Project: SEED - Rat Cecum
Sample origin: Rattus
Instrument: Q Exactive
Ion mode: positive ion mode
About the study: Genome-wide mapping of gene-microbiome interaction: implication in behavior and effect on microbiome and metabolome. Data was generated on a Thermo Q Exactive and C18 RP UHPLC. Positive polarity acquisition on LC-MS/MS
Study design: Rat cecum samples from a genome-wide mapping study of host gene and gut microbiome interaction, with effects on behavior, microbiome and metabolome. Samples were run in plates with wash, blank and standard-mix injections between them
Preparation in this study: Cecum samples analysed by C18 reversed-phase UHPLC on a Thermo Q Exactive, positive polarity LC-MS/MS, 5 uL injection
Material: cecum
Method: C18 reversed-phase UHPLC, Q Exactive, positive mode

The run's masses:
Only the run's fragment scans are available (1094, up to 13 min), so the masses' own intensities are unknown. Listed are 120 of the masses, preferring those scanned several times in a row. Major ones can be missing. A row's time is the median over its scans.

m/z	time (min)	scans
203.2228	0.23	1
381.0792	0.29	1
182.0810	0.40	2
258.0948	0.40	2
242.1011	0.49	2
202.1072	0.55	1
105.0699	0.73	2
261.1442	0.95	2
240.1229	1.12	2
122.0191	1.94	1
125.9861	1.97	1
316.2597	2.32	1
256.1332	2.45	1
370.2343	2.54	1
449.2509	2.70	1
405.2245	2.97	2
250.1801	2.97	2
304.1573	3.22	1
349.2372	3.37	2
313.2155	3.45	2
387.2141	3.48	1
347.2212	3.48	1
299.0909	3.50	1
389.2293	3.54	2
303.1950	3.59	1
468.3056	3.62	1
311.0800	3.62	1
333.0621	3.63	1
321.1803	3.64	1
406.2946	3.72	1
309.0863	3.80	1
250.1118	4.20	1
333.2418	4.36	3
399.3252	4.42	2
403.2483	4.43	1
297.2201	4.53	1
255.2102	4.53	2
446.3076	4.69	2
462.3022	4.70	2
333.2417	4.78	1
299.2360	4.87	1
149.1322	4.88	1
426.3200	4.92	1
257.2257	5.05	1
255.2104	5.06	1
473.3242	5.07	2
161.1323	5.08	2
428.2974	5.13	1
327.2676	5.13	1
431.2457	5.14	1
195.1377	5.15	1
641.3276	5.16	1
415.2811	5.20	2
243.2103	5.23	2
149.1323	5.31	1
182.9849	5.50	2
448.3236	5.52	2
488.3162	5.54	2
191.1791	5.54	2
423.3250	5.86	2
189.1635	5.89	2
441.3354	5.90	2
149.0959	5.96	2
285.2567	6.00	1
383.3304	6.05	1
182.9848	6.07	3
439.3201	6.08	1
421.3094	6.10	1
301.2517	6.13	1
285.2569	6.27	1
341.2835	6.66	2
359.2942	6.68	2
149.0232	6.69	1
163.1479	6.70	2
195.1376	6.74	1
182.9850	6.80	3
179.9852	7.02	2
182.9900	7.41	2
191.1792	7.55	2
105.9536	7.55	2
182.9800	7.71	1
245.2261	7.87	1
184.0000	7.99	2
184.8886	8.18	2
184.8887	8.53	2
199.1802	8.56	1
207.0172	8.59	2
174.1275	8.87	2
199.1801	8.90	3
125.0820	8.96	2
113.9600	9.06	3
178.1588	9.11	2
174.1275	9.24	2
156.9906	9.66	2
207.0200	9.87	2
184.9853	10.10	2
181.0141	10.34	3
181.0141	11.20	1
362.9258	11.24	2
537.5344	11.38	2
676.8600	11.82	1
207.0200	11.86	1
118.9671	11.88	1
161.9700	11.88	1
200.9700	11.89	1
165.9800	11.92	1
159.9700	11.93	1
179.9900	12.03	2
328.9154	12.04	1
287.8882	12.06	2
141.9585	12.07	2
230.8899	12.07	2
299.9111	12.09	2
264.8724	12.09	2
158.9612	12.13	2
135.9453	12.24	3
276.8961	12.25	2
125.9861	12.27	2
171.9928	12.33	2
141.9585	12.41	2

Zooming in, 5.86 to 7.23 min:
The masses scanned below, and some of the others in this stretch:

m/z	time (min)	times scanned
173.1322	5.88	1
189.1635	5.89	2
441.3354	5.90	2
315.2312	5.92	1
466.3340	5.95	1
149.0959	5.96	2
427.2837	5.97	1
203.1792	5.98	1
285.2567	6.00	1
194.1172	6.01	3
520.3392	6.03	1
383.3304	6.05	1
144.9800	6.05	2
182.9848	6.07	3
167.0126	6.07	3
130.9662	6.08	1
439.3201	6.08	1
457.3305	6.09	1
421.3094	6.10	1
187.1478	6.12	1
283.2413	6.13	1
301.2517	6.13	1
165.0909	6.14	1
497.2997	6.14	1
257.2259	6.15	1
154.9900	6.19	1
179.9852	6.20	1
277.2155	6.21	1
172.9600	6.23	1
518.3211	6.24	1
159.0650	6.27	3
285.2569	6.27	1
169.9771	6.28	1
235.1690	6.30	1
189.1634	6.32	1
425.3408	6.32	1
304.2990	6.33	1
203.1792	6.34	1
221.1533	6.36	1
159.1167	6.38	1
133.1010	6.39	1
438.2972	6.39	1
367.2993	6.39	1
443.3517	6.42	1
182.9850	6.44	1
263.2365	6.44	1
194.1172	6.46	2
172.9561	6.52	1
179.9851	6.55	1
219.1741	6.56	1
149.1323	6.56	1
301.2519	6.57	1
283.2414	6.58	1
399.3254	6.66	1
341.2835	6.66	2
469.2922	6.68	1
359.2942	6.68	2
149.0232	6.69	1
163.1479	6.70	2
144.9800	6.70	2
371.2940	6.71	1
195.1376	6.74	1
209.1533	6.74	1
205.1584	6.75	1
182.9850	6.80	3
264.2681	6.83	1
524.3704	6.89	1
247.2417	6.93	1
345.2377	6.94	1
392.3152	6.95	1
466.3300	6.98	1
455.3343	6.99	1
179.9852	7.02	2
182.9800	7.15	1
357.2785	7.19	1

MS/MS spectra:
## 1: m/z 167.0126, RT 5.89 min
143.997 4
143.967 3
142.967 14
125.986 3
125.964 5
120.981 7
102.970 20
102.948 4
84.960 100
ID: Likely inorganic or metal-containing ion. Confidence 0.80.

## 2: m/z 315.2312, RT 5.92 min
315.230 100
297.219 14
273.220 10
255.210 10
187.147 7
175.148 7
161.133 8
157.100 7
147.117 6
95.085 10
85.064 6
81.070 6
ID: The ion is C21H31O2+. Confidence 1.00. Class: Steroids and steroid derivatives.
Assigned peaks: 81.070 C6H9+; 85.064 C5H9O+; 95.085 C7H11+; 147.117 C11H15+; 161.133 C12H17+; 175.148 C13H19+; 187.147 C14H19+; 255.210 C19H27+ loss of C2H4O2; 315.230 C21H31O2+ precursor

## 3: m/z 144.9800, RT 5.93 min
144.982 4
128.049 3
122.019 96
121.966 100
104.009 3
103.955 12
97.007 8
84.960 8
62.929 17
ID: Likely inorganic or metal-containing ion. Confidence 0.80.

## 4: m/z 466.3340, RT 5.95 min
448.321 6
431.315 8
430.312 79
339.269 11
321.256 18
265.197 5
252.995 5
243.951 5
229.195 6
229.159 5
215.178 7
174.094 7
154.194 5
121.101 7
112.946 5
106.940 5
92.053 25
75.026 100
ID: Tentatively CSCCNC(=O)CCC(C)C1CCC2C3CCC4CC(O)CCC4(C)C3CC(O)C12C or a related isomer (C27H47NO3S, [M+H]+). Confidence 0.52. Class: Steroids and steroid derivatives.
Ranked candidates for C27H47NO3S [M+H]+: CSCCNC(=O)CCC(C)C1CCC2C3CCC4CC(O)CCC4(C)C3CC(O)C12C 0.39; CSCCNC(=O)CCC(C)C1CCC2C3C(O)CC4CC(O)CCC4(C)C3CCC12C 0.19; something else 0.42
Assigned peaks: 75.026 C3H7S+; 92.053 C3H10NS+; 121.101 C9H13+; 174.094 C8H16NOS+; 229.159 C16H21O+; 229.195 C17H25+; 339.269 C24H35O+; 430.312 C27H44NOS+ loss of 2 H2O

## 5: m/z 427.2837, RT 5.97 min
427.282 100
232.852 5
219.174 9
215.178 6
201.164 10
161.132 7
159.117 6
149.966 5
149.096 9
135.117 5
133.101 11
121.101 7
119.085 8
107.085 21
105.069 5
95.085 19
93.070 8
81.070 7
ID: Best ion formula, uncertain: C27H39O4+. A better scan would help confirm this. Confidence 0.87.
Assigned peaks: 81.070 C6H9+; 93.070 C7H9+; 95.085 C7H11+; 105.069 C8H9+; 107.085 C8H11+; 119.085 C9H11+; 121.101 C9H13+; 133.101 C10H13+; 135.117 C10H15+; 149.096 C10H13O+; 159.117 C12H15+; 161.132 C12H17+; 201.164 C15H21+; 215.178 C16H23+; 219.174 C15H23O+; 427.282 C27H39O4+ precursor

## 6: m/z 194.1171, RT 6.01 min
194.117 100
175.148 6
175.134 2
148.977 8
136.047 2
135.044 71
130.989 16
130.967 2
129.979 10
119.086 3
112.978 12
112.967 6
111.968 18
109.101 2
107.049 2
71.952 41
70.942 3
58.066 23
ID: Ion C11H16NO2+, likely [M]+ of C11H16NO2; structure open.

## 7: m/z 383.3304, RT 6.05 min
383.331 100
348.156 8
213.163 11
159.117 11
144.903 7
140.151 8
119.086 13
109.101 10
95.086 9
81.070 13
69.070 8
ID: Tentatively 7alpha,25-dihydroxycholesterol, CC(CCCC(C)(C)O)C1CCC2C3C(O)C=C4CC(O)CCC4(C)C3CCC12C or a related isomer (C27H46O3, [M+H-2H2O]+). Confidence 0.51. Class: Steroids and steroid derivatives.
Assigned peaks: 69.070 C5H9+; 81.070 C6H9+; 95.086 C7H11+; 109.101 C8H13+; 119.086 C9H11+; 159.117 C12H15+; 213.163 C16H21+; 383.331 C27H43O+ precursor

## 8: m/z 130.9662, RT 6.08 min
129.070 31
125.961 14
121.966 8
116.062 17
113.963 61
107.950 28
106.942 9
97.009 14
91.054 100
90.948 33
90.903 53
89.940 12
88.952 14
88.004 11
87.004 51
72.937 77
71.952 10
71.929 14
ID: Likely inorganic or metal-containing ion. Confidence 0.80.

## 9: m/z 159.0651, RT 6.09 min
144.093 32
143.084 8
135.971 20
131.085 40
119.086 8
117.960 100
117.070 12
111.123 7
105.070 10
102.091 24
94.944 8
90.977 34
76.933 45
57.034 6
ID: Likely inorganic or metal-containing ion. A better scan would help confirm this. Confidence 0.78.

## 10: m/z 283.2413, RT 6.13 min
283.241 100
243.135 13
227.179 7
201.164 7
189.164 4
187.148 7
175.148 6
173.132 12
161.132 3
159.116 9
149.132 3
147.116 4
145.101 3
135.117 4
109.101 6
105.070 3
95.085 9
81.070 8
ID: The ion is C21H31+. Confidence 0.95.
Ranked candidates for C21H34O2 [M+H-2H2O]+: C=CC1CCC2C3C(O)CC4CC(O)CCC4(C)C3CCC12C 0.16; C=CC1CCC2C3CCC4CC(O)CCC4(C)C3CC(O)C12C 0.09; something else 0.75
Assigned peaks: 81.070 C6H9+; 95.085 C7H11+; 105.070 C8H9+; 109.101 C8H13+; 135.117 C10H15+; 145.101 C11H13+; 147.116 C11H15+; 149.132 C11H17+; 159.116 C12H15+; 161.132 C12H17+; 173.132 C13H17+; 175.148 C13H19+; 187.148 C14H19+ loss of C7H12; 189.164 C14H21+ loss of C7H10; 201.164 C15H21+ loss of C6H10; 227.179 C17H23+ loss of C4H8; 283.241 C21H31+ precursor

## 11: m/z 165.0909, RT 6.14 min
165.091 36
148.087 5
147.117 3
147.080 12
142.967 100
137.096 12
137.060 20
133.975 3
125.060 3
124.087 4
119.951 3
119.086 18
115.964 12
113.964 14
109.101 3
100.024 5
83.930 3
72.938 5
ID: Best ion formula, uncertain: C10H13O2+. Some main peaks are unassigned, so the spectrum may be mixed.

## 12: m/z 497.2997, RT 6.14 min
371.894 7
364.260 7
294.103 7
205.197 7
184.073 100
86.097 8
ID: Small ions: 86.097 C5H12N+. Ranked ion formulas (unconfirmed): C29H41N2O5+ 0.12. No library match.

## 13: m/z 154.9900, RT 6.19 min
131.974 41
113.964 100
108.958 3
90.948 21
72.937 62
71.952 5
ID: Likely inorganic or metal-containing ion. Confidence 0.80.

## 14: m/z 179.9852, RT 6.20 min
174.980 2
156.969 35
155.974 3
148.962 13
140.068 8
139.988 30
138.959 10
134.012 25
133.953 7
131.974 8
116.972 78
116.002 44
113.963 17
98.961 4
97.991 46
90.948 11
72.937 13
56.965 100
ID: Likely inorganic or metal-containing ion. Confidence 0.80.

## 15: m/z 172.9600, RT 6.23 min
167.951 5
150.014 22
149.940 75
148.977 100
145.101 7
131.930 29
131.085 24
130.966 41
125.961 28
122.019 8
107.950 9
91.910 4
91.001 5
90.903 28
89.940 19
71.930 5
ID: Likely inorganic or metal-containing ion. Confidence 0.80.

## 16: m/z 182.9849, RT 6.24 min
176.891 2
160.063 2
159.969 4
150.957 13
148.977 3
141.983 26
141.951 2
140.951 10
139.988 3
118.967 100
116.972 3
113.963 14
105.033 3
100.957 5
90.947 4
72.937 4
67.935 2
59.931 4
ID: Likely inorganic or metal-containing ion. Confidence 0.80.

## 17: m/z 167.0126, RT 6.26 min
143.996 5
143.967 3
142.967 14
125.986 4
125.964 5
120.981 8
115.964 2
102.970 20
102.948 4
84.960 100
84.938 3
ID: Likely inorganic or metal-containing ion. Confidence 0.80.

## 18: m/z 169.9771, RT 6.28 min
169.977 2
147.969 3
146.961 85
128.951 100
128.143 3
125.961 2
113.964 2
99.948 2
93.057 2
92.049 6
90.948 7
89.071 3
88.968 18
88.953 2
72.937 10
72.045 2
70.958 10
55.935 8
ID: Likely inorganic or metal-containing ion. Confidence 0.80.

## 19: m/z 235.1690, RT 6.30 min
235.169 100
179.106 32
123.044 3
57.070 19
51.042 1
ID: Likely 3,5-Ditert-butyl-4-hydroxybenzaldehyde, CC(C)(C)c1cc(C=O)cc(C(C)(C)C)c1O (C15H22O2, [M+H]+). Confidence 0.88.
Ranked candidates for C15H22O2 [M+H]+: 3,5-Ditert-butyl-4-hydroxybenzaldehyde, CC(C)(C)c1cc(C=O)cc(C(C)(C)C)c1O 0.88; 3,5-Di-tert-butylsalicylaldehyde, CC(C)(C)c1cc(C=O)c(O)c(C(C)(C)C)c1 0.06; something else 0.06
Assigned peaks: 57.070 C4H9+ (piece *C(C)(C)C); 123.044 C7H7O2+; 179.106 C11H15O2+ (piece *c1cc(C=O)cc(C(C)(C)C)c1O); 235.169 C15H23O2+ precursor

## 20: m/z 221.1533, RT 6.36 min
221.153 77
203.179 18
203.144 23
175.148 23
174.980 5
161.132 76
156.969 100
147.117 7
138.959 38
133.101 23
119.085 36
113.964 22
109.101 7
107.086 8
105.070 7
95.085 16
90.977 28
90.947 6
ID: Ion C14H21O2+, likely [M+H]+ of C14H20O2; structure open.

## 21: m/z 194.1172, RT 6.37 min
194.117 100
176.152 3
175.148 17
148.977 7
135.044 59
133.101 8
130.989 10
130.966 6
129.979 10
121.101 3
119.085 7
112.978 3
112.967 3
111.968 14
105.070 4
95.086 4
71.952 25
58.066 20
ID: Ion C11H16NO2+, likely [M]+ of C11H16NO2; structure open. Confidence 0.77.
Ranked candidates for C11H16NO2 [M]+: (4-carboxyphenyl)methyl-trimethylazanium, C[N+](C)(C)Cc1ccc(C(=O)O)cc1 0.48; (3-carboxyphenyl)methyl-trimethylazanium, C[N+](C)(C)Cc1cccc(C(=O)O)c1 0.03; something else 0.49
Assigned peaks: 58.066 C3H8N+; 95.086 C7H11+ loss of C4H5NO2; 105.070 C8H9+ loss of C3H7NO2; 119.085 C9H11+ loss of C2H5NO2; 121.101 C9H13+ loss of C2H3NO2; 133.101 C10H13+ loss of CH3NO2; 135.044 C8H7O2+ loss of C3H9N; 194.117 C11H16NO2+ precursor

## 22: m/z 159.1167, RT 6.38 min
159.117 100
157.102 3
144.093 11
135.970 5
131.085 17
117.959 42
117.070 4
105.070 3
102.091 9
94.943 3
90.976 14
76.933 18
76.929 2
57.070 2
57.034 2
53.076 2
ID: The ion is C12H15+. A better scan would help confirm this.

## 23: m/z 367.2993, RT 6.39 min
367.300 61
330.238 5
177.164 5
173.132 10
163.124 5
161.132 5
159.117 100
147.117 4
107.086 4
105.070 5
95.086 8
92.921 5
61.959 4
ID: Best ion formula, uncertain: C26H39O+. Confidence 0.67.
Ranked candidates for C26H38O [M+H]+: Cc1ccc(C2CCC3C4CCC5CC(O)CCC5(C)C4CCC23C)cc1 0.19; Cc1cccc(C2CCC3C4CCC5CC(O)CCC5(C)C4CCC23C)c1 0.07; something else 0.74
Assigned peaks: 95.086 C7H11+; 105.070 C8H9+; 107.086 C8H11+; 147.117 C11H15+; 159.117 C12H15+; 161.132 C12H17+; 173.132 C13H17+; 177.164 C13H21+; 367.300 C26H39O+ precursor

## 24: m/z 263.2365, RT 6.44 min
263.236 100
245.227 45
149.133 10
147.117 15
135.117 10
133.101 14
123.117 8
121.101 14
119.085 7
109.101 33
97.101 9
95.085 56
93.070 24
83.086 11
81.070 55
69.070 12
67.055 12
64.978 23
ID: The ion is C18H31O+. Confidence 1.00. Class: Fatty Acyls.
Assigned peaks: 67.055 C5H7+; 69.070 C5H9+; 81.070 C6H9+; 83.086 C6H11+; 93.070 C7H9+; 95.085 C7H11+; 97.101 C7H13+; 109.101 C8H13+; 119.085 C9H11+; 121.101 C9H13+; 123.117 C9H15+; 133.101 C10H13+; 135.117 C10H15+; 147.117 C11H15+; 149.133 C11H17+; 263.236 C18H31O+ precursor

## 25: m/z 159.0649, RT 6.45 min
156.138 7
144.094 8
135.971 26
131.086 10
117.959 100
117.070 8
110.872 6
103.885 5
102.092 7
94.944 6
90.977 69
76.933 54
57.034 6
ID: Likely inorganic or metal-containing ion. A better scan would help confirm this. Confidence 0.78.

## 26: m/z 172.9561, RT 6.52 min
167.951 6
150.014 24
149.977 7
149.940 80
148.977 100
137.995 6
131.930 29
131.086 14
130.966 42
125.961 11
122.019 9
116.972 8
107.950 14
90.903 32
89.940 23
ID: Likely inorganic or metal-containing ion. Confidence 0.80.

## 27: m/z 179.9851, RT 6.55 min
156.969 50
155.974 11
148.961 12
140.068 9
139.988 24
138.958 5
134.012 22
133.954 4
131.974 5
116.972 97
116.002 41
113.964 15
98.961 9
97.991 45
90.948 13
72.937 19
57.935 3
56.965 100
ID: Likely inorganic or metal-containing ion. Confidence 0.80.

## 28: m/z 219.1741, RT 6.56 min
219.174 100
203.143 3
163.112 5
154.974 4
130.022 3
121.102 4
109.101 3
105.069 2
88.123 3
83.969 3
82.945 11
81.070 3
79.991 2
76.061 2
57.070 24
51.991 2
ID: Ion C15H23O+, likely [M+H]+ of C15H22O; structure open. Confidence 0.85.
Ranked candidates: 3,5-Di-tert-butylbenzaldehyde, CC(C)(C)c1cc(C=O)cc(C(C)(C)C)c1 as [M+H]+ 0.30; 3,5-Di-tert-butyl-4-hydroxybenzyl alcohol, CC(C)(C)c1cc(CO)cc(C(C)(C)C)c1O as [M+H-H2O]+ 0.04; 1-(4-tert-butylphenyl)-2,2-dimethylpropan-1-one, CC(C)(C)C(=O)c1ccc(C(C)(C)C)cc1 as [M+H]+ 0.04; something else 0.62
Assigned peaks: 57.070 C4H9+; 81.070 C6H9+; 105.069 C8H9+; 109.101 C8H13+; 121.102 C9H13+ loss of C6H10O; 163.112 C11H15O+ loss of C4H8; 203.143 C14H19O+ loss of CH4; 219.174 C15H23O+ precursor

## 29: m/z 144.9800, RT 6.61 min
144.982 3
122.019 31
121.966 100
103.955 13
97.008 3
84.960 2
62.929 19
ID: Likely inorganic or metal-containing ion. Confidence 0.80.

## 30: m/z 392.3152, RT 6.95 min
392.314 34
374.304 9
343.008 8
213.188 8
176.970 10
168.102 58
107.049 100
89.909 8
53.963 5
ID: Ion C24H42NO3+, likely [M+H]+ of C24H41NO3; structure open. Confidence 0.96. Class: Benzene and substituted derivatives.
Ranked candidates for C24H41NO3 [M+H]+: CCCCCCCCCCCCCCC(=O)NC(CO)Cc1ccc(O)cc1 (in silico) 0.16; something else 0.84
Assigned peaks: 107.049 C7H7O+; 168.102 C9H14NO2+; 374.304 C24H40NO2+ loss of H2O; 392.314 C24H42NO3+ precursor

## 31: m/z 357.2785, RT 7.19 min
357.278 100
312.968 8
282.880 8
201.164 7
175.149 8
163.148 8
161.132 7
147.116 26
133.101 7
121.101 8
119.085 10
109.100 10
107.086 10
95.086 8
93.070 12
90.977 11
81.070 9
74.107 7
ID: The ion is C24H37O2+. Confidence 0.98.
Assigned peaks: 81.070 C6H9+; 93.070 C7H9+; 95.086 C7H11+; 107.086 C8H11+; 109.100 C8H13+; 119.085 C9H11+; 121.101 C9H13+; 133.101 C10H13+; 147.116 C11H15+; 161.132 C12H17+; 163.148 C12H19+; 201.164 C15H21+; 357.278 C24H37O2+ precursor

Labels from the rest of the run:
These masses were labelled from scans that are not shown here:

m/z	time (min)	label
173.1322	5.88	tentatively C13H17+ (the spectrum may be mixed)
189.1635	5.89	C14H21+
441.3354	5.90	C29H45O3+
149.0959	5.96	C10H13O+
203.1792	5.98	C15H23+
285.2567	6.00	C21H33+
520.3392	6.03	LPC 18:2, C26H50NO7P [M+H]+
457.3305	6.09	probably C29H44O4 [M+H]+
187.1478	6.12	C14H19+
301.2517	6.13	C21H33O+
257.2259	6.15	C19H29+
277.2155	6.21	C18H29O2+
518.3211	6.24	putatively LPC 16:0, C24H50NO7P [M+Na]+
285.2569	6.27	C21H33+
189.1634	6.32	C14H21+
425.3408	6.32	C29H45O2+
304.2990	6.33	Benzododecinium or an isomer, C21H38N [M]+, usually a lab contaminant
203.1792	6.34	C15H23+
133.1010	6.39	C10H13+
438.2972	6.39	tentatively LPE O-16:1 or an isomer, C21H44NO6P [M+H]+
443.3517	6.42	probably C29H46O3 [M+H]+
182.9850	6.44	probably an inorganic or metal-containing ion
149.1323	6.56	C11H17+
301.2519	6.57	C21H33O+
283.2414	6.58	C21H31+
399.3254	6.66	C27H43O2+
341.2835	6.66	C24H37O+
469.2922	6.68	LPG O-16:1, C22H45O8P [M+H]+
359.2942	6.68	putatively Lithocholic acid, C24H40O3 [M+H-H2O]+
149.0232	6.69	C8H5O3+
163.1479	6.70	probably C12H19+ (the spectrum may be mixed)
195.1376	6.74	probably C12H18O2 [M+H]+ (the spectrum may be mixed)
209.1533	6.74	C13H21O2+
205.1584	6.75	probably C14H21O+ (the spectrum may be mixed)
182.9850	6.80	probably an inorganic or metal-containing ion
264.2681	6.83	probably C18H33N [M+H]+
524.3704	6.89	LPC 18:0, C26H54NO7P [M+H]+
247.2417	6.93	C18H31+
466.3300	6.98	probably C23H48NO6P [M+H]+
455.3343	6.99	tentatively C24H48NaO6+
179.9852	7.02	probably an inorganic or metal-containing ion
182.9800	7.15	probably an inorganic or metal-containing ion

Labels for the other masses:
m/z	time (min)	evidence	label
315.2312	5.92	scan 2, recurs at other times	C21H31O2+ (perhaps background, or a peak's tail)
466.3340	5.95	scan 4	tentatively CSCCNC(=O)CCC(C)C1CCC2C3CCC4CC(O)CCC4(C)C3CC(O)C12C or an isomer, C27H47NO3S [M+H]+
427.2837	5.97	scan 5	tentatively C27H39O4+
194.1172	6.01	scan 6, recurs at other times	probably C11H16NO2 [M]+ (perhaps background, or a peak's tail)
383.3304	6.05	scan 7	tentatively 7alpha,25-dihydroxycholesterol or an isomer, C27H46O3 [M+H-2H2O]+
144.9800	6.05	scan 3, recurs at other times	probably an inorganic or metal-containing ion (perhaps background, or a peak's tail)
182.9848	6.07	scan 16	probably an inorganic or metal-containing ion
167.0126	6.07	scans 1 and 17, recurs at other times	probably an inorganic or metal-containing ion (perhaps background, or a peak's tail)
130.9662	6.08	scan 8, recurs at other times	probably an inorganic or metal-containing ion (perhaps background, or a peak's tail)
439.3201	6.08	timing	probably [M+H-H2O]+ of the molecule that gives 457.3305 (C29H44O4)
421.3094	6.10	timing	probably [M+H-2H2O]+ of the molecule that gives 457.3305 (C29H44O4)
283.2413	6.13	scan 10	C21H31+
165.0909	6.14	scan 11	tentatively C10H13O2+ (the spectrum may be mixed)
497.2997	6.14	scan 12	no label
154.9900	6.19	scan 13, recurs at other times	probably an inorganic or metal-containing ion (perhaps background, or a peak's tail)
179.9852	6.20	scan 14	probably an inorganic or metal-containing ion
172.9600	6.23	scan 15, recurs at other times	probably an inorganic or metal-containing ion (perhaps background, or a peak's tail)
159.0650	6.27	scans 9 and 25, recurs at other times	probably an inorganic or metal-containing ion (perhaps background, or a peak's tail)
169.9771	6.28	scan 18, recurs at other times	probably an inorganic or metal-containing ion (perhaps background, or a peak's tail)
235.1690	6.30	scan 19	likely 3,5-Ditert-butyl-4-hydroxybenzaldehyde, C15H22O2 [M+H]+, usually a lab contaminant
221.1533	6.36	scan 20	probably C14H20O2 [M+H]+
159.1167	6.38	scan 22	probably C12H15+
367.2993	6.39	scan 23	tentatively C26H39O+
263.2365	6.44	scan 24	C18H31O+
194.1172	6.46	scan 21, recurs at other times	probably C11H16NO2 [M]+ (perhaps background, or a peak's tail)
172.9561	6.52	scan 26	probably an inorganic or metal-containing ion
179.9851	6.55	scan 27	probably an inorganic or metal-containing ion
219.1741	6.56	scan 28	probably C15H22O [M+H]+
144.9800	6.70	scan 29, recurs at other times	probably an inorganic or metal-containing ion (perhaps background, or a peak's tail)
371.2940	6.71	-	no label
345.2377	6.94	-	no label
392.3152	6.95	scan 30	probably C24H41NO3 [M+H]+
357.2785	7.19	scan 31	C24H37O2+

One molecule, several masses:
- At 6.09 min, 3 masses probably come from one molecule, C29H44O4: 457.3305 [M+H]+, 439.3201 [M+H-H2O]+ and 421.3094 [M+H-2H2O]+.